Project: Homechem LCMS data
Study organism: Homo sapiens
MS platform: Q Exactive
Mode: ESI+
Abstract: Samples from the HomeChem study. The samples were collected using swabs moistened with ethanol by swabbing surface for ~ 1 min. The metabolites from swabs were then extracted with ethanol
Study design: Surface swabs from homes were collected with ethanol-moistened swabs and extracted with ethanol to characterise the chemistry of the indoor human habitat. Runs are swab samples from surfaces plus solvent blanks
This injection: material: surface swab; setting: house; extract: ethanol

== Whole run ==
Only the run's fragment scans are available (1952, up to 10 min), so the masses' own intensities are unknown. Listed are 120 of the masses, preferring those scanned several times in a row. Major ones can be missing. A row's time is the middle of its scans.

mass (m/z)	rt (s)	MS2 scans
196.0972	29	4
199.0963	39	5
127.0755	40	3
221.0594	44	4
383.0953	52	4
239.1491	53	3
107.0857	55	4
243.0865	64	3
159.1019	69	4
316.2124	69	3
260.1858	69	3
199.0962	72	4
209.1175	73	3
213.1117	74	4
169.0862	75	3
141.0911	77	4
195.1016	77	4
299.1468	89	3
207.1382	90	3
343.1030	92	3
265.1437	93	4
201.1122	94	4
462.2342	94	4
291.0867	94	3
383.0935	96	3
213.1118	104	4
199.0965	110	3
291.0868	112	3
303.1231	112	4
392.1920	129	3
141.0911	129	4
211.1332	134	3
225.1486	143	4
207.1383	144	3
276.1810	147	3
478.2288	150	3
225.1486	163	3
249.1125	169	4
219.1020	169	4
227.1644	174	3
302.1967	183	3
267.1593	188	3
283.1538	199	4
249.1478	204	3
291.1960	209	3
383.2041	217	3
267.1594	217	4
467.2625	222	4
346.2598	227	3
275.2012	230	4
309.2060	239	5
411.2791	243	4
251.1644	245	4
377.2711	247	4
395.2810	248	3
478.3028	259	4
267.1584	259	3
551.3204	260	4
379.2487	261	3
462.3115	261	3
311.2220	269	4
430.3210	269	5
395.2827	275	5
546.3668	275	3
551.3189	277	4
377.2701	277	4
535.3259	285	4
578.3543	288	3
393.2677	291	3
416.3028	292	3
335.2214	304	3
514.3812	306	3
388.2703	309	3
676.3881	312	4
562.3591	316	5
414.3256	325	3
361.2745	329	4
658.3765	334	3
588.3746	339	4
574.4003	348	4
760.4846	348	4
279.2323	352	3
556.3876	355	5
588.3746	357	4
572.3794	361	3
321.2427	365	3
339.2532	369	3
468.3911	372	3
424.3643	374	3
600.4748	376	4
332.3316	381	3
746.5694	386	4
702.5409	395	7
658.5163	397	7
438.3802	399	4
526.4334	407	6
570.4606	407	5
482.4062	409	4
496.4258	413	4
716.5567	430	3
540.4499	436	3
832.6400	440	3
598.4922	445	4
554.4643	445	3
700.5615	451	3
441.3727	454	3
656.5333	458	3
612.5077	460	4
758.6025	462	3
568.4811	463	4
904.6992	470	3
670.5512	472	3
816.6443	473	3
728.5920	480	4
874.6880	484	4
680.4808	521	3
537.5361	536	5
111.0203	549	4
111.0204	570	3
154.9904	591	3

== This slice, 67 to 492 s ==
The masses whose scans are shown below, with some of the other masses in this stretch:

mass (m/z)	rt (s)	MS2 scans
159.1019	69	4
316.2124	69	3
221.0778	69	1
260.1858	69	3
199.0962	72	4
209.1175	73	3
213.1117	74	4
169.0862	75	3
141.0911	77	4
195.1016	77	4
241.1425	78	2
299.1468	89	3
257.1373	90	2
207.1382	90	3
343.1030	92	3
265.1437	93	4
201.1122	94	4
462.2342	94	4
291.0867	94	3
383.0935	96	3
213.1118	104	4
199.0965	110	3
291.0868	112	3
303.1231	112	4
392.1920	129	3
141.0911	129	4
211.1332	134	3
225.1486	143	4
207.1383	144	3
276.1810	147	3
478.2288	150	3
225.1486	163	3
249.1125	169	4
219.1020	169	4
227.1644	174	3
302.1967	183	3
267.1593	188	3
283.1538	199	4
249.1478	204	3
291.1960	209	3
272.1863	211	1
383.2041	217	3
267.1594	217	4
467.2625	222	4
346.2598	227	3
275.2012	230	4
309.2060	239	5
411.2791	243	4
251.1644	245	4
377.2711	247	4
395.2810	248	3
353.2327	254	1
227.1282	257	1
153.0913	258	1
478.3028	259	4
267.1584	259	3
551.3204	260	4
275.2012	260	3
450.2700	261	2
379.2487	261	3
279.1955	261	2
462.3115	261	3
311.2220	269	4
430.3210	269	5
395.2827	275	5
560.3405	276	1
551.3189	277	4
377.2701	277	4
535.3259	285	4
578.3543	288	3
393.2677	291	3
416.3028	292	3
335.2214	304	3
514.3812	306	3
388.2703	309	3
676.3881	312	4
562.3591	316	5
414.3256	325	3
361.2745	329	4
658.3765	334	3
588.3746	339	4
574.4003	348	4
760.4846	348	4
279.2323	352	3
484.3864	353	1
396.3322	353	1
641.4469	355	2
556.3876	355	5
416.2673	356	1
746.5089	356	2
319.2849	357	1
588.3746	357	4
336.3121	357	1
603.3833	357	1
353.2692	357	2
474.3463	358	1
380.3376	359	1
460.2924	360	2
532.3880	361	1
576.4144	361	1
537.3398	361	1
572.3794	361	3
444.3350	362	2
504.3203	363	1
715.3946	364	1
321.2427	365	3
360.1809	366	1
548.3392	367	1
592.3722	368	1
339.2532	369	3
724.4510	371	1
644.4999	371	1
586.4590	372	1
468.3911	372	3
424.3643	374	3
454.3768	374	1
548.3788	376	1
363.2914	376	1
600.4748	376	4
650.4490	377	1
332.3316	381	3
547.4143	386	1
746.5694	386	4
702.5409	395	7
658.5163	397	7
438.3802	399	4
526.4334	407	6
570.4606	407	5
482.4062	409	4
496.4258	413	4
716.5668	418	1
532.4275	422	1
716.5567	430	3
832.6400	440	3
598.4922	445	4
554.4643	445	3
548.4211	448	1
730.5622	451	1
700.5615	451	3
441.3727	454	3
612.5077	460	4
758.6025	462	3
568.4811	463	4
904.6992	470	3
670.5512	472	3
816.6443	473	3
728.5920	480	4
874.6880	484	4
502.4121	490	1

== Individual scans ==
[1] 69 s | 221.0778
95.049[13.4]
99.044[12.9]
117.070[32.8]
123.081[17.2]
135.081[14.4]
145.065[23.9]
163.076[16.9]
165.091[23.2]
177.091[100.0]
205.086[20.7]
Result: Best ion formula, uncertain: C10H14NaO4+. Another ion of the same compound would help confirm this. (p = 0.70).
Fragment ions:
  95.049 C6H7O+
  99.044 C5H7O2+
  117.070 C9H9+
  145.065 C10H9O+
  163.076 C10H11O2+

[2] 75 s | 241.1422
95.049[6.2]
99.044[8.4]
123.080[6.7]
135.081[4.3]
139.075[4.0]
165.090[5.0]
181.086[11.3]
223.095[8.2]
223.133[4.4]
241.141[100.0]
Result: Fragments with one fitting formula: 99.044 C5H7O2+, 95.049 C6H7O+.

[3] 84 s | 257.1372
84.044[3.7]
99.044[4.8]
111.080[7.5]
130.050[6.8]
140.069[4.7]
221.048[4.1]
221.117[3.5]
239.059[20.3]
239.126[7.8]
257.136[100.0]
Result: Best ion formula, uncertain: C11H22NaO5+. This scan alone may not settle the call.

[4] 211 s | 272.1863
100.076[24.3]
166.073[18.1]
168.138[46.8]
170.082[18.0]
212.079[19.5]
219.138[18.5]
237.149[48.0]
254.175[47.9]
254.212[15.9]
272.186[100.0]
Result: The ion is C14H26NO4+. This scan alone may not settle the call. (p = 0.95).
Fragment ions:
  168.138 C10H18NO+
  170.082 C8H12NO3+
  219.138 C14H19O2+
  237.149 C14H21O3+
  254.175 C14H24NO3+
  272.186 C14H26NO4+ (precursor)

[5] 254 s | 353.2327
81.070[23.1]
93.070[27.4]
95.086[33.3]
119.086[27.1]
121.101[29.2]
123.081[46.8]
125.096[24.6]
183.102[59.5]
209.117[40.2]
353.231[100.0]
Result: The ion is C20H33O5+. Another ion of the same compound would help confirm this. (p = 0.98).
Fragment ions:
  81.070 C6H9+
  93.070 C7H9+
  95.086 C7H11+
  119.086 C9H11+
  183.102 C10H15O3+
  209.117 C12H17O3+
  353.231 C20H33O5+ (precursor)

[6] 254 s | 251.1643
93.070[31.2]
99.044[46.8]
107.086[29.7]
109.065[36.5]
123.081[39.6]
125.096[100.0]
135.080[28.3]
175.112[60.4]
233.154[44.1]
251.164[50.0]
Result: The ion is C15H23O3+. (p = 1.00).
Fragment ions:
  93.070 C7H9+
  99.044 C5H7O2+
  107.086 C8H11+
  109.065 C7H9O+
  175.112 C12H15O+
  233.154 C15H21O2+
  251.164 C15H23O3+ (precursor)

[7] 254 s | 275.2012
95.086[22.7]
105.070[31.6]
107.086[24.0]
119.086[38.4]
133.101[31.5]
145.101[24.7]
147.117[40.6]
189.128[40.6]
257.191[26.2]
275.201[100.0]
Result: The ion is C18H27O2+. (p = 1.00).
Fragment ions:
  95.086 C7H11+
  105.070 C8H9+
  107.086 C8H11+
  119.086 C9H11+
  145.101 C11H13+
  147.117 C11H15+
  189.128 C13H17O+
  257.191 C18H25O+
  275.201 C18H27O2+ (precursor)

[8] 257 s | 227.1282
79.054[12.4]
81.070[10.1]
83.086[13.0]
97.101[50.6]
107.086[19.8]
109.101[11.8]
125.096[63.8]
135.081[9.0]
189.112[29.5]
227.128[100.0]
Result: The ion is C12H19O4+. May be an in-source fragment. (p = 1.00).
Fragment ions:
  79.054 C6H7+
  81.070 C6H9+
  83.086 C6H11+
  97.101 C7H13+
  107.086 C8H11+
  109.101 C8H13+
  189.112 C9H17O4+
  227.128 C12H19O4+ (precursor)

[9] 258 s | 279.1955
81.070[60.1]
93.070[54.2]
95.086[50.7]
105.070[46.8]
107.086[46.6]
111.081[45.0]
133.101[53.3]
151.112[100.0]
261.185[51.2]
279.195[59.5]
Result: The ion is C17H27O3+. (p = 1.00).
Fragment ions:
  81.070 C6H9+
  93.070 C7H9+
  95.086 C7H11+
  105.070 C8H9+
  107.086 C8H11+
  111.081 C7H11O+
  151.112 C10H15O+
  261.185 C17H25O2+
  279.195 C17H27O3+ (precursor)

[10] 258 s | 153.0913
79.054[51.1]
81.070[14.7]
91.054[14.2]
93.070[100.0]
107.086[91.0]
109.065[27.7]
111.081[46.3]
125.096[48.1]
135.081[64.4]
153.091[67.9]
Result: The ion is C9H13O2+. (p = 1.00).
Fragment ions:
  79.054 C6H7+
  81.070 C6H9+
  91.054 C7H7+
  93.070 C7H9+
  107.086 C8H11+
  109.065 C7H9O+
  111.081 C7H11O+
  153.091 C9H13O2+ (precursor)

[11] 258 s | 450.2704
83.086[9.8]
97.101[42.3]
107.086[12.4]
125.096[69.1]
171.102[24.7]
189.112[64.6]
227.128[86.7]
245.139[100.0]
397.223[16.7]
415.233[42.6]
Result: Best ion formula, uncertain: C21H40NO9+.
Fragment ions:
  83.086 C6H11+
  97.101 C7H13+
  107.086 C8H11+
  171.102 C9H15O3+
  189.112 C9H17O4+
  227.128 C12H19O4+
  245.139 C12H21O5+
  397.223 C21H33O7+
  415.233 C21H35O8+

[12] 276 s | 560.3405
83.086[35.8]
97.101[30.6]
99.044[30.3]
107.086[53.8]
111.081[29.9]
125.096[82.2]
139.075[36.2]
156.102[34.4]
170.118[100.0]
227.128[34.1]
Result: Fragments with one fitting formula: 170.118 C9H16NO2+, 156.102 C8H14NO2+, 111.081 C7H11O+, 107.086 C8H11+, 99.044 C5H7O2+, 97.101 C7H13+, 83.086 C6H11+. Ranked ion formulas (unconfirmed): C32H50NO5S+ 0.26.

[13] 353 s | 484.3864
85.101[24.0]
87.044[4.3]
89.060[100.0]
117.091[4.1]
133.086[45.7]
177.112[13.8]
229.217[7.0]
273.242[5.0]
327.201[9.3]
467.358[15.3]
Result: Tentatively CCCCCCCCCCOCCOCCOCCOCCOCCOCCOCCO or a related isomer (C24H50O8, [M+NH4]+). (p = 0.50). Likely class: Organooxygen compounds.
Fragment ions:
  85.101 C6H13+
  87.044 C4H7O2+
  89.060 C4H9O2+
  117.091 C6H13O2+
  177.112 C8H17O4+
  229.217 C14H29O2+
  327.201 C14H31O8+
  467.358 C24H51O8+

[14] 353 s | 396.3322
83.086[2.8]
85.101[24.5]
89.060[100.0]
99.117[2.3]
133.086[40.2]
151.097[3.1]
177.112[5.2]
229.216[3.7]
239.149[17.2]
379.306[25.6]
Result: Tentatively 2-[2-[2-[2-(2-decoxyethoxy)ethoxy]ethoxy]ethoxy]ethanol, CCCCCCCCCCOCCOCCOCCOCCOCCO or a related isomer (C20H42O6, [M+NH4]+). (p = 0.51). Likely class: Organooxygen compounds.
Fragment ions:
  85.101 C6H13+
  89.060 C4H9O2+
  177.112 C8H17O4+
  239.149 C10H23O6+
  379.306 C20H43O6+

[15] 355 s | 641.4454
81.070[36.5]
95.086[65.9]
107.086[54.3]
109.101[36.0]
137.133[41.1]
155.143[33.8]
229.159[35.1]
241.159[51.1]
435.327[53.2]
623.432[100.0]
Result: Best ion formula, uncertain: C39H61O7+. Another ion of the same compound would help confirm this. (p = 0.73).
Fragment ions:
  81.070 C6H9+
  95.086 C7H11+
  107.086 C8H11+
  109.101 C8H13+
  137.133 C10H17+
  155.143 C10H19O+
  229.159 C16H21O+
  241.159 C17H21O+
  435.327 C30H43O2+
  623.432 C39H59O6+

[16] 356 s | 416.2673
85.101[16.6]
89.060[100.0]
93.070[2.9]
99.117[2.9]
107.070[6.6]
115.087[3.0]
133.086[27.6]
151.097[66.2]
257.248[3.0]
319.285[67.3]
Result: Tentatively 2-[2-(2-dodecoxyethoxy)ethoxy]ethyl hydrogen sulfate, CCCCCCCCCCCCOCCOCCOCCOS(=O)(=O)O or a related isomer (C18H38O7S, [M+NH4]+). (p = 0.69). Likely class: Organic sulfuric acids and derivatives.
Fragment ions:
  85.101 C6H13+
  89.060 C4H9O2+
  107.070 C4H11O3+
  151.097 C6H15O4+
  319.285 C18H39O4+

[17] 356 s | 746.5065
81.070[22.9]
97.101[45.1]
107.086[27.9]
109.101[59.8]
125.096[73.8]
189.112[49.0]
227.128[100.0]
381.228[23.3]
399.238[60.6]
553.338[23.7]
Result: C39H72NO12+; most likely C39H68O12 as [M+NH4]+. No structure assigned. (p = 0.81).
Fragment ions:
  81.070 C6H9+
  97.101 C7H13+
  107.086 C8H11+
  109.101 C8H13+
  189.112 C9H17O4+
  227.128 C12H19O4+
  381.228 C21H33O6+
  399.238 C21H35O7+

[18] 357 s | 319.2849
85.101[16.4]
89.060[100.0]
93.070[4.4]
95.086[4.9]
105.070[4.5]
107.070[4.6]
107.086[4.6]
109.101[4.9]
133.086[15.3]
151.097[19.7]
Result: Likely Triethylene Glycol Monododecyl Ether, CCCCCCCCCCCCOCCOCCOCCO or a close isomer (C18H38O4, [M+H]+). (p = 0.86). Likely class: Organooxygen compounds.
Fragment ions:
  85.101 C6H13+
  93.070 C7H9+
  95.086 C7H11+
  105.070 C8H9+
  107.070 C4H11O3+
  107.086 C8H11+
  109.101 C8H13+
  151.097 C6H15O4+
Candidates for C18H38O4 [M+H]+, with the chance of each:
  Triethylene Glycol Monododecyl Ether, CCCCCCCCCCCCOCCOCCOCCO (38%)
  other (62%)

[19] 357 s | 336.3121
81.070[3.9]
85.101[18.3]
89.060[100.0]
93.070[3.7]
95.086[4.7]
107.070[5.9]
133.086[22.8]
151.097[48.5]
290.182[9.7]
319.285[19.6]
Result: Appears at about the same time as scan 18, and together they fit one molecule, C18H38O4, as [M+H]+ there and [M+NH4]+ here. Likely Triethylene Glycol Monododecyl Ether, CCCCCCCCCCCCOCCOCCOCCO or a close isomer (C18H38O4, [M+NH4]+). (p = 0.71). Likely class: Organooxygen compounds.
Fragment ions:
  85.101 C6H13+
  95.086 C7H11+
  107.070 C4H11O3+
  151.097 C6H15O4+
  319.285 C18H39O4+

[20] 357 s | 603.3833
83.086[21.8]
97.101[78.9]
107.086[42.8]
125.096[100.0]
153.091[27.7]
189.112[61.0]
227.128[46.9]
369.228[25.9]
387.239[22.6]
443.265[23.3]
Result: Fragments with one fitting formula: 107.086 C8H11+, 97.101 C7H13+, 83.086 C6H11+.

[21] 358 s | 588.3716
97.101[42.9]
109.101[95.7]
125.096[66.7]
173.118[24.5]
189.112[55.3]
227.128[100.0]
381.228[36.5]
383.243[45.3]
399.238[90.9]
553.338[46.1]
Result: Best ion formula, uncertain: C30H54NO10+.
Fragment ions:
  97.101 C7H13+
  109.101 C8H13+
  173.118 C9H17O3+
  189.112 C9H17O4+
  227.128 C12H19O4+
  381.228 C21H33O6+
  383.243 C21H35O6+
  399.238 C21H35O7+
  553.338 C30H49O9+

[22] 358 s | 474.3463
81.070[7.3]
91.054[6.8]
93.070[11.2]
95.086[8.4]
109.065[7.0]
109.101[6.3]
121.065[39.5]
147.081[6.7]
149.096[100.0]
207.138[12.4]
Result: Fragments with one fitting formula: 149.096 C10H13O+, 121.065 C8H9O+, 109.101 C8H13+, 95.086 C7H11+, 93.070 C7H9+, 91.054 C7H7+, 81.070 C6H9+.

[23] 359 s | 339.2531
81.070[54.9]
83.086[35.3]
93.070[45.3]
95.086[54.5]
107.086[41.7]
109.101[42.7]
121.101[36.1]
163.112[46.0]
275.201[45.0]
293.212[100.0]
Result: A weak lead: FA 18:3;O2 ethyl ester, C20H34O4, [M+H]+. (p = 0.51).
Fragment ions:
  81.070 C6H9+
  83.086 C6H11+
  93.070 C7H9+
  95.086 C7H11+
  107.086 C8H11+
  109.101 C8H13+
  163.112 C11H15O+
  275.201 C18H27O2+
  293.212 C18H29O3+

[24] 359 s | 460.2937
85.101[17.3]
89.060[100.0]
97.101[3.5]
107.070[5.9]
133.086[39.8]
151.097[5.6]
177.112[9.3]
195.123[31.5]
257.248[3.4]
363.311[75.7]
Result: Likely CCCCCCCCCCCCOCCOCCOCCOCCOS(=O)(=O)O or a close isomer (C20H42O8S, [M+NH4]+). (p = 0.75).
Fragment ions:
  85.101 C6H13+
  89.060 C4H9O2+
  107.070 C4H11O3+
  151.097 C6H15O4+
  177.112 C8H17O4+
  195.123 C8H19O5+
  363.311 C20H43O5+

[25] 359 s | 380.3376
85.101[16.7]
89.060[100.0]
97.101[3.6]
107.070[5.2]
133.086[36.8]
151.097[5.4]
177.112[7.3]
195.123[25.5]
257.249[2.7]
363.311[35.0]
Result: Likely 3,6,9,12-Tetraoxatetracosan-1-ol, CCCCCCCCCCCCOCCOCCOCCOCCO or a close isomer (C20H42O5, [M+NH4]+). (p = 0.83). Likely class: Organooxygen compounds.
Fragment ions:
  85.101 C6H13+
  107.070 C4H11O3+
  151.097 C6H15O4+
  195.123 C8H19O5+
  363.311 C20H43O5+

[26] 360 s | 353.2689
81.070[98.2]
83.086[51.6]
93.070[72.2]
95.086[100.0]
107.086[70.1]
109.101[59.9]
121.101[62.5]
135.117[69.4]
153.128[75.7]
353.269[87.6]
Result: A weak lead: MG 18:2;O, C21H38O5, [M+H-H2O]+. (p = 0.55).
Fragment ions:
  81.070 C6H9+
  83.086 C6H11+
  93.070 C7H9+
  95.086 C7H11+
  107.086 C8H11+
  109.101 C8H13+
  135.117 C10H15+
  153.128 C10H17O+
  353.269 C21H37O4+ (precursor)

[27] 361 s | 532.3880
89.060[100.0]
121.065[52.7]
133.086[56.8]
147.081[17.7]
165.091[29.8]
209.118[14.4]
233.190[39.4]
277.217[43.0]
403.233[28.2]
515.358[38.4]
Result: Likely CC(C)(C)CC(C)(C)c1ccc(OCCOCCOCCOCCOCCOCCOCCO)cc1 (C28H50O8, [M+NH4]+). (p = 0.77). Likely class: Benzene and substituted derivatives.
Fragment ions:
  121.065 C8H9O+
  147.081 C10H11O+
  165.091 C10H13O2+
  209.118 C12H17O3+
  233.190 C16H25O+
  277.217 C18H29O2+
  403.233 C20H35O8+
  515.358 C28H51O8+
Candidates for C28H50O8 [M+NH4]+, with the chance of each:
  CC(C)(C)CC(C)(C)c1ccc(OCCOCCOCCOCCOCCOCCOCCO)cc1 (77%)
  other (23%)

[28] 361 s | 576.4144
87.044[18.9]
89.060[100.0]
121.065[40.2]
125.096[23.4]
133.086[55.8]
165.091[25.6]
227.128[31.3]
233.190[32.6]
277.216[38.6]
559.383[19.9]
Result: Tentatively CCCCCCCCc1ccc(OCCOCCOCCOCCOCCOCCOCCOCCO)cc1 or a related isomer (C30H54O9, [M+NH4]+). (p = 0.52). Likely class: Benzene and substituted derivatives.
Fragment ions:
  87.044 C4H7O2+
  89.060 C4H9O2+
  121.065 C8H9O+
  165.091 C10H13O2+
  227.128 C12H19O4+
  233.190 C16H25O+
  277.216 C18H29O2+
  559.383 C30H55O9+

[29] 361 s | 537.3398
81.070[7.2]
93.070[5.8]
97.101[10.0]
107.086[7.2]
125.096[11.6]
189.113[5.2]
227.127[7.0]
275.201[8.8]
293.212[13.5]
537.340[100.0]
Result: Tentatively CC(C)(C)CC(C)(C)c1ccc(OCCOCCOCCOCCOCCOCCOCCO)cc1 (C28H50O8, [M+Na]+). Another ion of the same compound would help confirm this. (p = 0.57).
Fragment ions:
  81.070 C6H9+
  93.070 C7H9+
  97.101 C7H13+
  107.086 C8H11+
  189.113 C9H17O4+
  227.127 C12H19O4+
  275.201 C18H27O2+
  293.212 C18H29O3+
  537.340 C28H50NaO8+ (precursor)

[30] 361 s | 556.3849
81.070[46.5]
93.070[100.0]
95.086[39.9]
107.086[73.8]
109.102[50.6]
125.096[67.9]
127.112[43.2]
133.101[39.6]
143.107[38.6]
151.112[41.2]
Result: Best ion formula, uncertain: C30H54NO8+. Another ion of the same compound would help confirm this. (p = 0.70).
Fragment ions:
  81.070 C6H9+
  93.070 C7H9+
  95.086 C7H11+
  107.086 C8H11+
  109.102 C8H13+
  127.112 C8H15O+
  143.107 C8H15O2+
  151.112 C10H15O+

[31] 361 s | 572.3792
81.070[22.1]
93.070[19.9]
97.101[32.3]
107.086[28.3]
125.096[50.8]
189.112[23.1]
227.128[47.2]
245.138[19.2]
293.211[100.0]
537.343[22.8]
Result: C30H54NO9+; most likely C30H50O9 as [M+NH4]+. No structure assigned. (p = 0.81).
Fragment ions:
  81.070 C6H9+
  93.070 C7H9+
  97.101 C7H13+
  107.086 C8H11+
  189.112 C9H17O4+
  227.128 C12H19O4+
  245.138 C12H21O5+
  293.211 C18H29O3+
  537.343 C30H49O8+

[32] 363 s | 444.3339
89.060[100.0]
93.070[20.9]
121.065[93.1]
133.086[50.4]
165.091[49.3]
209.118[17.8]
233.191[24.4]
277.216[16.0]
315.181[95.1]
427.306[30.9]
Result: Tentatively CC(C)(C)CC(C)(C)c1ccc(OCCOCCOCCOCCOCCO)cc1 (C24H42O6, [M+NH4]+). (p = 0.55).
Fragment ions:
  93.070 C7H9+
  121.065 C8H9O+
  165.091 C10H13O2+
  209.118 C12H17O3+
  233.191 C16H25O+
  315.181 C16H27O6+
  427.306 C24H43O6+
Candidates for C24H42O6 [M+NH4]+, with the chance of each:
  CC(C)(C)CC(C)(C)c1ccc(OCCOCCOCCOCCOCCO)cc1 (55%)
  other (45%)

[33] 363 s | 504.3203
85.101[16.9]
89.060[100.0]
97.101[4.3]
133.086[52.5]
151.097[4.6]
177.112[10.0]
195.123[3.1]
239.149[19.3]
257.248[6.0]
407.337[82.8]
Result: Likely C12-alkyl-5-ethoxy-sulfate, CCCCCCCCCCCCOCCOCCOCCOCCOCCOS(=O)(=O)O or a close isomer (C22H46O9S, [M+NH4]+). (p = 0.74). Likely class: Organic sulfuric acids and derivatives.
Fragment ions:
  85.101 C6H13+
  89.060 C4H9O2+
  97.101 C7H13+
  151.097 C6H15O4+
  177.112 C8H17O4+
  239.149 C10H23O6+
  257.248 C16H33O2+
  407.337 C22H47O6+

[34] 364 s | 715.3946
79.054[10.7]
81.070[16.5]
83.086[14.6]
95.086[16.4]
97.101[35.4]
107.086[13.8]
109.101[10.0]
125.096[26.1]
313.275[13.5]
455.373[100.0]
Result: Fragments with one fitting formula: 109.101 C8H13+, 107.086 C8H11+, 97.101 C7H13+, 95.086 C7H11+, 83.086 C6H11+, 81.070 C6H9+, 79.054 C6H7+.

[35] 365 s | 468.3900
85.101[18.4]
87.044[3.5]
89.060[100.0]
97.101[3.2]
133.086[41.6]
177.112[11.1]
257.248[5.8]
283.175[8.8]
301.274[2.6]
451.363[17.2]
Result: C24H54NO7+; most likely C24H50O7 as [M+NH4]+. No structure assigned. (p = 0.82). Likely class: Organooxygen compounds.
Fragment ions:
  85.101 C6H13+
  257.248 C16H33O2+
  283.175 C12H27O7+
  451.363 C24H51O7+
Candidates for C24H50O7 [M+NH4]+, with the chance of each:
  Hexaethylene glycol monododecyl ether, CCCCCCCCCCCCOCCOCCOCCOCCOCCOCCO (38%)
  CCCCCCCCCCC(C)OCCOCCOCCOCCOCCOCCO (in silico) (5%)
  other (57%)

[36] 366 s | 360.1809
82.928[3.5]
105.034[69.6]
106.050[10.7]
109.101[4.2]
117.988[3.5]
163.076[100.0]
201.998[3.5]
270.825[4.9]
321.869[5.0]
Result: Tentatively Di(propylene glycol) dibenzoate, CC(COCC(C)OC(=O)c1ccccc1)OC(=O)c1ccccc1 (C20H22O5, [M+NH4]+). (p = 0.61).
Fragment ions:
  105.034 C7H5O+
  109.101 C8H13+
  163.076 C10H11O2+
Candidates for C20H22O5 [M+NH4]+, with the chance of each:
  Di(propylene glycol) dibenzoate, CC(COCC(C)OC(=O)c1ccccc1)OC(=O)c1ccccc1 (61%)
  2-(2-benzoyloxypropoxy)propyl benzoate, CC(COC(=O)c1ccccc1)OCC(C)OC(=O)c1ccccc1 (14%)
  2-(1-benzoyloxypropan-2-yloxy)propyl benzoate, CC(COC(=O)c1ccccc1)OC(C)COC(=O)c1ccccc1 (6%)
  3-(3-benzoyloxypropoxy)propyl benzoate, O=C(OCCCOCCCOC(=O)c1ccccc1)c1ccccc1 (4%)
  other (15%)

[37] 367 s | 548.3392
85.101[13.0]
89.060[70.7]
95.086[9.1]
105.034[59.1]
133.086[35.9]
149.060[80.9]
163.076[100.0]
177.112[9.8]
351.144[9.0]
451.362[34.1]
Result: Fragments with one fitting formula: 95.086 C7H11+, 89.060 C4H9O2+, 85.101 C6H13+. Often a marker: 89.060 (polyethylene glycol unit); isomers are possible.

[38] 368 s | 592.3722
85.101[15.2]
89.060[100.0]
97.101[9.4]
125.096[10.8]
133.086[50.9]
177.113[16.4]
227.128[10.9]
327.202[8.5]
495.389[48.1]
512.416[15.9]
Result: Tentatively CCCCCCCCCCCCOCCOCCOCCOCCOCCOCCOCCOS(=O)(=O)O or a related isomer (C26H54O11S, [M+NH4]+). (p = 0.54).
Fragment ions:
  85.101 C6H13+
  89.060 C4H9O2+
  97.101 C7H13+
  177.113 C8H17O4+
  227.128 C12H19O4+
  327.202 C14H31O8+
  495.389 C26H55O8+

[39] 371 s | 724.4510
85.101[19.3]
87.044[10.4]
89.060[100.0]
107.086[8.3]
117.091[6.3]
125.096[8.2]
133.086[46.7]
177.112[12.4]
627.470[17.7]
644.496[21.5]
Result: C32H70NO14S+; most likely C32H66O14S as [M+NH4]+. No structure assigned. (p = 0.75).
Fragment ions:
  85.101 C6H13+
  87.044 C4H7O2+
  89.060 C4H9O2+
  107.086 C8H11+
  117.091 C6H13O2+
  177.112 C8H17O4+
  627.470 C32H67O11+
Candidates for C32H66O14S [M+NH4]+, with the chance of each:
  CCCCCCCCCCCCOCCOCCOCCOCCOCCOCCOCCOCCOCCOCCOS(=O)(=O)O (44%)
  other (56%)

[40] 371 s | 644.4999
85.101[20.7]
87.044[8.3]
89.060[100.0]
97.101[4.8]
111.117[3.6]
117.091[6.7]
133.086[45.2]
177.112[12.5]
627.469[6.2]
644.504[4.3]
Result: Fragments with one fitting formula: 117.091 C6H13O2+, 89.060 C4H9O2+, 87.044 C4H7O2+, 85.101 C6H13+. Often a marker: 89.060 (polyethylene glycol unit); isomers are possible.

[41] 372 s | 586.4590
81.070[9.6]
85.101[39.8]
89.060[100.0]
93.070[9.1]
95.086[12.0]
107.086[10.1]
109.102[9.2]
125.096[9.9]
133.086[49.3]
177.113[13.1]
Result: Fragments with one fitting formula: 109.102 C8H13+, 107.086 C8H11+, 95.086 C7H11+, 93.070 C7H9+, 89.060 C4H9O2+, 85.101 C6H13+, 81.070 C6H9+. Often a marker: 89.060 (polyethylene glycol unit); isomers are possible.

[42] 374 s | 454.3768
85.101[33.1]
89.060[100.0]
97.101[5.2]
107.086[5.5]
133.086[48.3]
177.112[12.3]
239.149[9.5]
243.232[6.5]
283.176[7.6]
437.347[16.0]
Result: Tentatively CCCCCCCCCCCOCCOCCOCCOCCOCCOCCO or a related isomer (C23H48O7, [M+NH4]+). (p = 0.65). Likely class: Organooxygen compounds.
Fragment ions:
  85.101 C6H13+
  89.060 C4H9O2+
  97.101 C7H13+
  107.086 C8H11+
  177.112 C8H17O4+
  239.149 C10H23O6+
  243.232 C15H31O2+
  283.176 C12H27O7+
  437.347 C23H49O7+

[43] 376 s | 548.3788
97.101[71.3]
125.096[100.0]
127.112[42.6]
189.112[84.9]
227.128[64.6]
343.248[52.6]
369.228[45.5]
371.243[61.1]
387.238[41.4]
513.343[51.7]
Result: Best ion formula, uncertain: C28H54NO9+.
Fragment ions:
  97.101 C7H13+
  127.112 C8H15O+
  189.112 C9H17O4+
  227.128 C12H19O4+
  343.248 C19H35O5+
  371.243 C20H35O6+
  387.238 C20H35O7+
  513.343 C28H49O8+

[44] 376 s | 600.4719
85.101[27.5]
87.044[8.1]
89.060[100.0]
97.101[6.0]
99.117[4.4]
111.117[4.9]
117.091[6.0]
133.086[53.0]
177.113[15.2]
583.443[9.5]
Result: C30H66NO10+; most likely C30H62O10 as [M+NH4]+. No structure assigned. (p = 0.86). Likely class: Organooxygen compounds. This scan alone may not settle the call.
Fragment ions:
  85.101 C6H13+
  87.044 C4H7O2+
  89.060 C4H9O2+
  97.101 C7H13+
  99.117 C7H15+
  111.117 C8H15+
  117.091 C6H13O2+
  177.113 C8H17O4+
  583.443 C30H63O10+
Candidates for C30H62O10 [M+NH4]+, with the chance of each:
  CCCCCCCCCCOCC(C)OCC(C)OCCOCCOCCOCCOCCOCCOCCO (42%)
  Polidocanol, CCCCCCCCCCCCOCCOCCOCCOCCOCCOCCOCCOCCOCCO (3%)
  other (55%)

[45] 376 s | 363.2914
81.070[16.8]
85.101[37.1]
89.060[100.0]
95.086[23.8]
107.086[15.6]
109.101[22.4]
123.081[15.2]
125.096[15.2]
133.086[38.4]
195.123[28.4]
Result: Best ion formula, uncertain: C23H39O3+. Another ion of the same compound would help confirm this. (p = 0.56).
Fragment ions:
  81.070 C6H9+
  85.101 C6H13+
  95.086 C7H11+
  107.086 C8H11+
  109.101 C8H13+

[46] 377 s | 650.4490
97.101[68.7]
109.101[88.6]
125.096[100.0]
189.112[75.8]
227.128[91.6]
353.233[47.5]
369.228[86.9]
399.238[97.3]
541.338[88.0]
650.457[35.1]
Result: Fragments with one fitting formula: 109.101 C8H13+, 97.101 C7H13+.

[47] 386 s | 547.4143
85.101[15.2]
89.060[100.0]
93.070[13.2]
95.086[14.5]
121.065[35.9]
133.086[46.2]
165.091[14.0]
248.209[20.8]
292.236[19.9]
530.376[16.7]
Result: Fragments with one fitting formula: 121.065 C8H9O+, 95.086 C7H11+, 93.070 C7H9+, 89.060 C4H9O2+, 85.101 C6H13+. Often a marker: 89.060 (polyethylene glycol unit); isomers are possible.

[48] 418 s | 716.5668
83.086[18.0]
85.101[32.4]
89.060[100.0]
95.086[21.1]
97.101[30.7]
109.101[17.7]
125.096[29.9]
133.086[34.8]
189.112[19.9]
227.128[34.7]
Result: Ranked ion formulas (unconfirmed): C40H78NO9+ 0.76. Top candidate: [M+H]+ of C40H77NO9. Under C40H78NO9+: fragments: 227.128 C12H19O4+, 189.112 C9H17O4+, 109.101 C8H13+, 97.101 C7H13+, 95.086 C7H11+, 85.101 C6H13+, 83.086 C6H11+.

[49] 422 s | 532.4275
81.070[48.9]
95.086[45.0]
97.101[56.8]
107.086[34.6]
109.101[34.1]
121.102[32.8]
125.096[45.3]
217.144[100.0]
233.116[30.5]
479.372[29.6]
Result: Fragments with one fitting formula: 109.101 C8H13+, 107.086 C8H11+, 97.101 C7H13+, 95.086 C7H11+, 81.070 C6H9+.

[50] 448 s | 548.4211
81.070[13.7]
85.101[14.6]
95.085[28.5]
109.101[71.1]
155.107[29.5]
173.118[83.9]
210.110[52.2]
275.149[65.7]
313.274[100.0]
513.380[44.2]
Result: Fragments with one fitting formula: 173.118 C9H17O3+, 155.107 C9H15O2+, 109.101 C8H13+, 95.085 C7H11+, 85.101 C6H13+, 81.070 C6H9+.

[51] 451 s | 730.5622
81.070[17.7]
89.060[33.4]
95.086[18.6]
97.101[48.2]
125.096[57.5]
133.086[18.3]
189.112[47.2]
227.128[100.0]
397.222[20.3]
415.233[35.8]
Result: Fragments with one fitting formula: 97.101 C7H13+, 95.086 C7H11+, 89.060 C4H9O2+, 81.070 C6H9+. Often a marker: 89.060 (polyethylene glycol unit); isomers are possible.

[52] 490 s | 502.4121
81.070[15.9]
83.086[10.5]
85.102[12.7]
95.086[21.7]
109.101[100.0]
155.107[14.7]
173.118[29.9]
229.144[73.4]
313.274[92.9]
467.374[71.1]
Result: Best ion formula, uncertain: C28H56NO6+.
Fragment ions:
  81.070 C6H9+
  83.086 C6H11+
  85.102 C6H13+
  95.086 C7H11+
  109.101 C8H13+
  155.107 C9H15O2+
  173.118 C9H17O3+
  229.144 C12H21O4+
  313.274 C19H37O3+
  467.374 C28H51O5+

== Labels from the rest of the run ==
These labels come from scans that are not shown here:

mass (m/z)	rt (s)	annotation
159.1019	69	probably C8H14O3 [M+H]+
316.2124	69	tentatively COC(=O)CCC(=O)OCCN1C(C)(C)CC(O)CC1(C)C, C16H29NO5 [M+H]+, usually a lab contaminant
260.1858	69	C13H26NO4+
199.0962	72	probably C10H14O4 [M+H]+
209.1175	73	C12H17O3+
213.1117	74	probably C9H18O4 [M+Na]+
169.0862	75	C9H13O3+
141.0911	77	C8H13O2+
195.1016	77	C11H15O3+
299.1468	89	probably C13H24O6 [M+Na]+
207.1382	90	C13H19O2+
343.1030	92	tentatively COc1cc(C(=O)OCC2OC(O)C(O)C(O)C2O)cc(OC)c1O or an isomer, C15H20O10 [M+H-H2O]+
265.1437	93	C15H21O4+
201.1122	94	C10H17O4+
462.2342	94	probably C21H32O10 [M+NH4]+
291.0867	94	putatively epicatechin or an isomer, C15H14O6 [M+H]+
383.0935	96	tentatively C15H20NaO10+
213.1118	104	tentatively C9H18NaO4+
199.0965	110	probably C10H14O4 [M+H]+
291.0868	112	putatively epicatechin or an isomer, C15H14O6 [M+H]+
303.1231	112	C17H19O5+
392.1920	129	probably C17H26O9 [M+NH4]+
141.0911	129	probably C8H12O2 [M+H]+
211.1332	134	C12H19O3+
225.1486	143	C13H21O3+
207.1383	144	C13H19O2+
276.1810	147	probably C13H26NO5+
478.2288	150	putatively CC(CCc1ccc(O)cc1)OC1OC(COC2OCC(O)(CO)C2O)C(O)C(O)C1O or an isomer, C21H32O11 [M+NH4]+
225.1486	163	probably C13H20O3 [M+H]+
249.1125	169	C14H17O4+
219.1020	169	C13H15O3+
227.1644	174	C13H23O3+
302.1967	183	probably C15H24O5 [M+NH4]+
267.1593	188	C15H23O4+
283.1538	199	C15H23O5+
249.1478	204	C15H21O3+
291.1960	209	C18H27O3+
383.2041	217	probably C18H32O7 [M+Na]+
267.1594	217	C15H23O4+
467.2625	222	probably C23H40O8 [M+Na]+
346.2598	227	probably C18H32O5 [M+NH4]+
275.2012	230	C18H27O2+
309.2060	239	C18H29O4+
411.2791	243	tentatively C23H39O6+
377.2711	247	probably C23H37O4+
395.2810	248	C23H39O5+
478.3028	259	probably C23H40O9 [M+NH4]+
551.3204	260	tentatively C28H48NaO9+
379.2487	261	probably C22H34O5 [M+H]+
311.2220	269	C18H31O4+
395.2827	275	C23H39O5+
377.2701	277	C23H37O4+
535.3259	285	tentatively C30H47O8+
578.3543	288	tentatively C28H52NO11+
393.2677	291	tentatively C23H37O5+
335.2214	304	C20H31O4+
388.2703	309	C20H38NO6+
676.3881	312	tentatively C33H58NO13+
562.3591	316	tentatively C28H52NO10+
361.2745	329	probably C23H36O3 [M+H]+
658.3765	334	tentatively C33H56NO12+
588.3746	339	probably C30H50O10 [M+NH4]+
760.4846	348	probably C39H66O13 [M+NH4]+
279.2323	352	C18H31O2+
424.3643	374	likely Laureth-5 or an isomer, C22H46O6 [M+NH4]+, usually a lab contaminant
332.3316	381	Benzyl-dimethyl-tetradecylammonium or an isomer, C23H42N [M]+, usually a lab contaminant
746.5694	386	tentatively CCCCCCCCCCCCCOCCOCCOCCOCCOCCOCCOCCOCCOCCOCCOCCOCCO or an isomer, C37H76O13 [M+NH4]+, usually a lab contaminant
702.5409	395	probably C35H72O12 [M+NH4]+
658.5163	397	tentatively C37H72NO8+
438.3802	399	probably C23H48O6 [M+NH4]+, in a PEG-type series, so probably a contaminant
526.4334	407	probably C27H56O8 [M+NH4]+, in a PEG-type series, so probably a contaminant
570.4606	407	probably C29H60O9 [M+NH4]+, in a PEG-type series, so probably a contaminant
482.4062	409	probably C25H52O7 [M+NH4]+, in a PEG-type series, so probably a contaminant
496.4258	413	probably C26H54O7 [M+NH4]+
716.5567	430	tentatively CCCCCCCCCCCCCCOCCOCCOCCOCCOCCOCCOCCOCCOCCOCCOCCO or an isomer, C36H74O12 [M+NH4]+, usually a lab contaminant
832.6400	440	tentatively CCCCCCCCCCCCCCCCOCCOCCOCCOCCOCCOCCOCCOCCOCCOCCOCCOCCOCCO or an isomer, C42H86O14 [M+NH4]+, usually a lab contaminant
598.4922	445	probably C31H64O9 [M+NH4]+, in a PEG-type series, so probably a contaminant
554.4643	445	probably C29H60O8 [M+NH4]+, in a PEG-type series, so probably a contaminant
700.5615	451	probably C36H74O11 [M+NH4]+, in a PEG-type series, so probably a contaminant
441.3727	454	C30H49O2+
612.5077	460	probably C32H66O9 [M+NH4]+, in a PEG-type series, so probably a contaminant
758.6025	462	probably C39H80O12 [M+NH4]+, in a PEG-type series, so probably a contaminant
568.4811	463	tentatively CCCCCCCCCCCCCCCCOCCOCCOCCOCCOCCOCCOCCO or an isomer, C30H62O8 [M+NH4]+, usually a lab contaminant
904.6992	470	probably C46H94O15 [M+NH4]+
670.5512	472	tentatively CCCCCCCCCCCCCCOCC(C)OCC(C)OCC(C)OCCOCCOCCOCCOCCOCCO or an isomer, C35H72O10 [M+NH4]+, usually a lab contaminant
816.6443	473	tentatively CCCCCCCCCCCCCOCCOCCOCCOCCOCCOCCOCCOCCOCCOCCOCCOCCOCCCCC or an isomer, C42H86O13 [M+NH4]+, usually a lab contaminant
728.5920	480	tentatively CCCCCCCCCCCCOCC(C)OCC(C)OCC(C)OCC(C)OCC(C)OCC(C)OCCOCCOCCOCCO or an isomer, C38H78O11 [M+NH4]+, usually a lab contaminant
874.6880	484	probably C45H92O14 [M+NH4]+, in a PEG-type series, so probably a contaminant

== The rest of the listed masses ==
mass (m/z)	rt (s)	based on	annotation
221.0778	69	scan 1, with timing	probably [M+Na]+ of the molecule that gives 199.0962 (C10H14O4)
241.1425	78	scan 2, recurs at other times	not assigned (perhaps background, or a peak's tail)
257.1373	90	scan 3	tentatively C11H22NaO5+
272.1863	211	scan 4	probably C14H26NO4+
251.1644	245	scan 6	C15H23O3+
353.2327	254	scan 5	probably C20H33O5+
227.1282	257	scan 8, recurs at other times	C12H19O4+ (perhaps background, or a peak's tail)
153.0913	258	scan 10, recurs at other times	C9H13O2+ (perhaps background, or a peak's tail)
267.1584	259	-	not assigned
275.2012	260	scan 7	C18H27O2+
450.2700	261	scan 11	tentatively C21H40NO9+
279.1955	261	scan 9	C17H27O3+
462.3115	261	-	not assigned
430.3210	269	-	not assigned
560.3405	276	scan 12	not assigned
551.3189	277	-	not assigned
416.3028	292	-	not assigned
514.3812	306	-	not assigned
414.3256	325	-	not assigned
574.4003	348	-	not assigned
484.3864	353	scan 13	tentatively CCCCCCCCCCOCCOCCOCCOCCOCCOCCOCCO or an isomer, C24H50O8 [M+NH4]+, usually a lab contaminant
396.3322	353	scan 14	tentatively 2-[2-[2-[2-(2-decoxyethoxy)ethoxy]ethoxy]ethoxy]ethanol or an isomer, C20H42O6 [M+NH4]+, usually a lab contaminant
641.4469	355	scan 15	tentatively C39H61O7+
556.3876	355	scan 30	tentatively C30H54NO8+
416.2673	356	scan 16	tentatively 2-[2-(2-dodecoxyethoxy)ethoxy]ethyl hydrogen sulfate or an isomer, C18H38O7S [M+NH4]+, usually a lab contaminant
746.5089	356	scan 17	probably C39H68O12 [M+NH4]+
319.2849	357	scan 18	likely Triethylene Glycol Monododecyl Ether or an isomer, C18H38O4 [M+H]+, usually a lab contaminant
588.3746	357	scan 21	tentatively C30H54NO10+
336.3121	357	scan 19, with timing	probably [M+NH4]+ of the molecule that gives 319.2849 (likely Triethylene Glycol Monododecyl Ether or an isomer), usually a lab contaminant
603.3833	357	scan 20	not assigned
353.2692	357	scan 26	tentatively MG 18:2;O, C21H38O5 [M+H-H2O]+
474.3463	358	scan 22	not assigned
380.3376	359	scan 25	likely 3,6,9,12-Tetraoxatetracosan-1-ol or an isomer, C20H42O5 [M+NH4]+, usually a lab contaminant
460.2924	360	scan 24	likely CCCCCCCCCCCCOCCOCCOCCOCCOS(=O)(=O)O or an isomer, C20H42O8S [M+NH4]+, usually a lab contaminant
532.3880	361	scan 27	likely CC(C)(C)CC(C)(C)c1ccc(OCCOCCOCCOCCOCCOCCOCCO)cc1, C28H50O8 [M+NH4]+, usually a lab contaminant
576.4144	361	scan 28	tentatively CCCCCCCCc1ccc(OCCOCCOCCOCCOCCOCCOCCOCCO)cc1 or an isomer, C30H54O9 [M+NH4]+, usually a lab contaminant
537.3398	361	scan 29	tentatively CC(C)(C)CC(C)(C)c1ccc(OCCOCCOCCOCCOCCOCCOCCO)cc1, C28H50O8 [M+Na]+, usually a lab contaminant
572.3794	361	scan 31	probably C30H50O9 [M+NH4]+
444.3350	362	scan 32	tentatively CC(C)(C)CC(C)(C)c1ccc(OCCOCCOCCOCCOCCO)cc1, C24H42O6 [M+NH4]+, usually a lab contaminant
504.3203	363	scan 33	likely C12-alkyl-5-ethoxy-sulfate or an isomer, C22H46O9S [M+NH4]+, usually a lab contaminant
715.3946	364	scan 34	not assigned
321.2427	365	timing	probably [M+H-H2O]+ of the molecule that gives 339.2532 (tentatively FA 18:3;O2 ethyl ester)
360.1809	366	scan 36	tentatively Di(propylene glycol) dibenzoate, C20H22O5 [M+NH4]+, usually a lab contaminant
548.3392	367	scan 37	not assigned
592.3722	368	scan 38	tentatively CCCCCCCCCCCCOCCOCCOCCOCCOCCOCCOCCOS(=O)(=O)O or an isomer, C26H54O11S [M+NH4]+, usually a lab contaminant
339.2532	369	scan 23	tentatively FA 18:3;O2 ethyl ester, C20H34O4 [M+H]+
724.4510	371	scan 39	probably C32H66O14S [M+NH4]+
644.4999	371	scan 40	not assigned
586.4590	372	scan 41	not assigned
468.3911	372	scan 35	probably C24H50O7 [M+NH4]+, in a PEG-type series, so probably a contaminant
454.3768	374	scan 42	tentatively CCCCCCCCCCCOCCOCCOCCOCCOCCOCCO or an isomer, C23H48O7 [M+NH4]+, usually a lab contaminant
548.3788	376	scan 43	tentatively C28H54NO9+
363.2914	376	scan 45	tentatively C23H39O3+
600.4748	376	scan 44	probably C30H62O10 [M+NH4]+
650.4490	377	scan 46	not assigned
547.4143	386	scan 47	not assigned
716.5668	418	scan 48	not assigned
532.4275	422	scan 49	not assigned
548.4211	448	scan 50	not assigned
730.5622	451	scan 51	not assigned
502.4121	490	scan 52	tentatively C28H56NO6+

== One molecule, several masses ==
- At 72 s, 2 masses probably come from one molecule, C10H14O4: 199.0962 [M+H]+ and 221.0778 [M+Na]+.
- At 357 s, 2 masses probably come from one molecule, likely Triethylene Glycol Monododecyl Ether or an isomer (C18H38O4), usually a lab contaminant: 319.2849 [M+H]+ and 336.3121 [M+NH4]+.
- At 369 s, 2 masses probably come from one molecule, tentatively FA 18:3;O2 ethyl ester (C20H34O4): 339.2532 [M+H]+ and 321.2427 [M+H-H2O]+.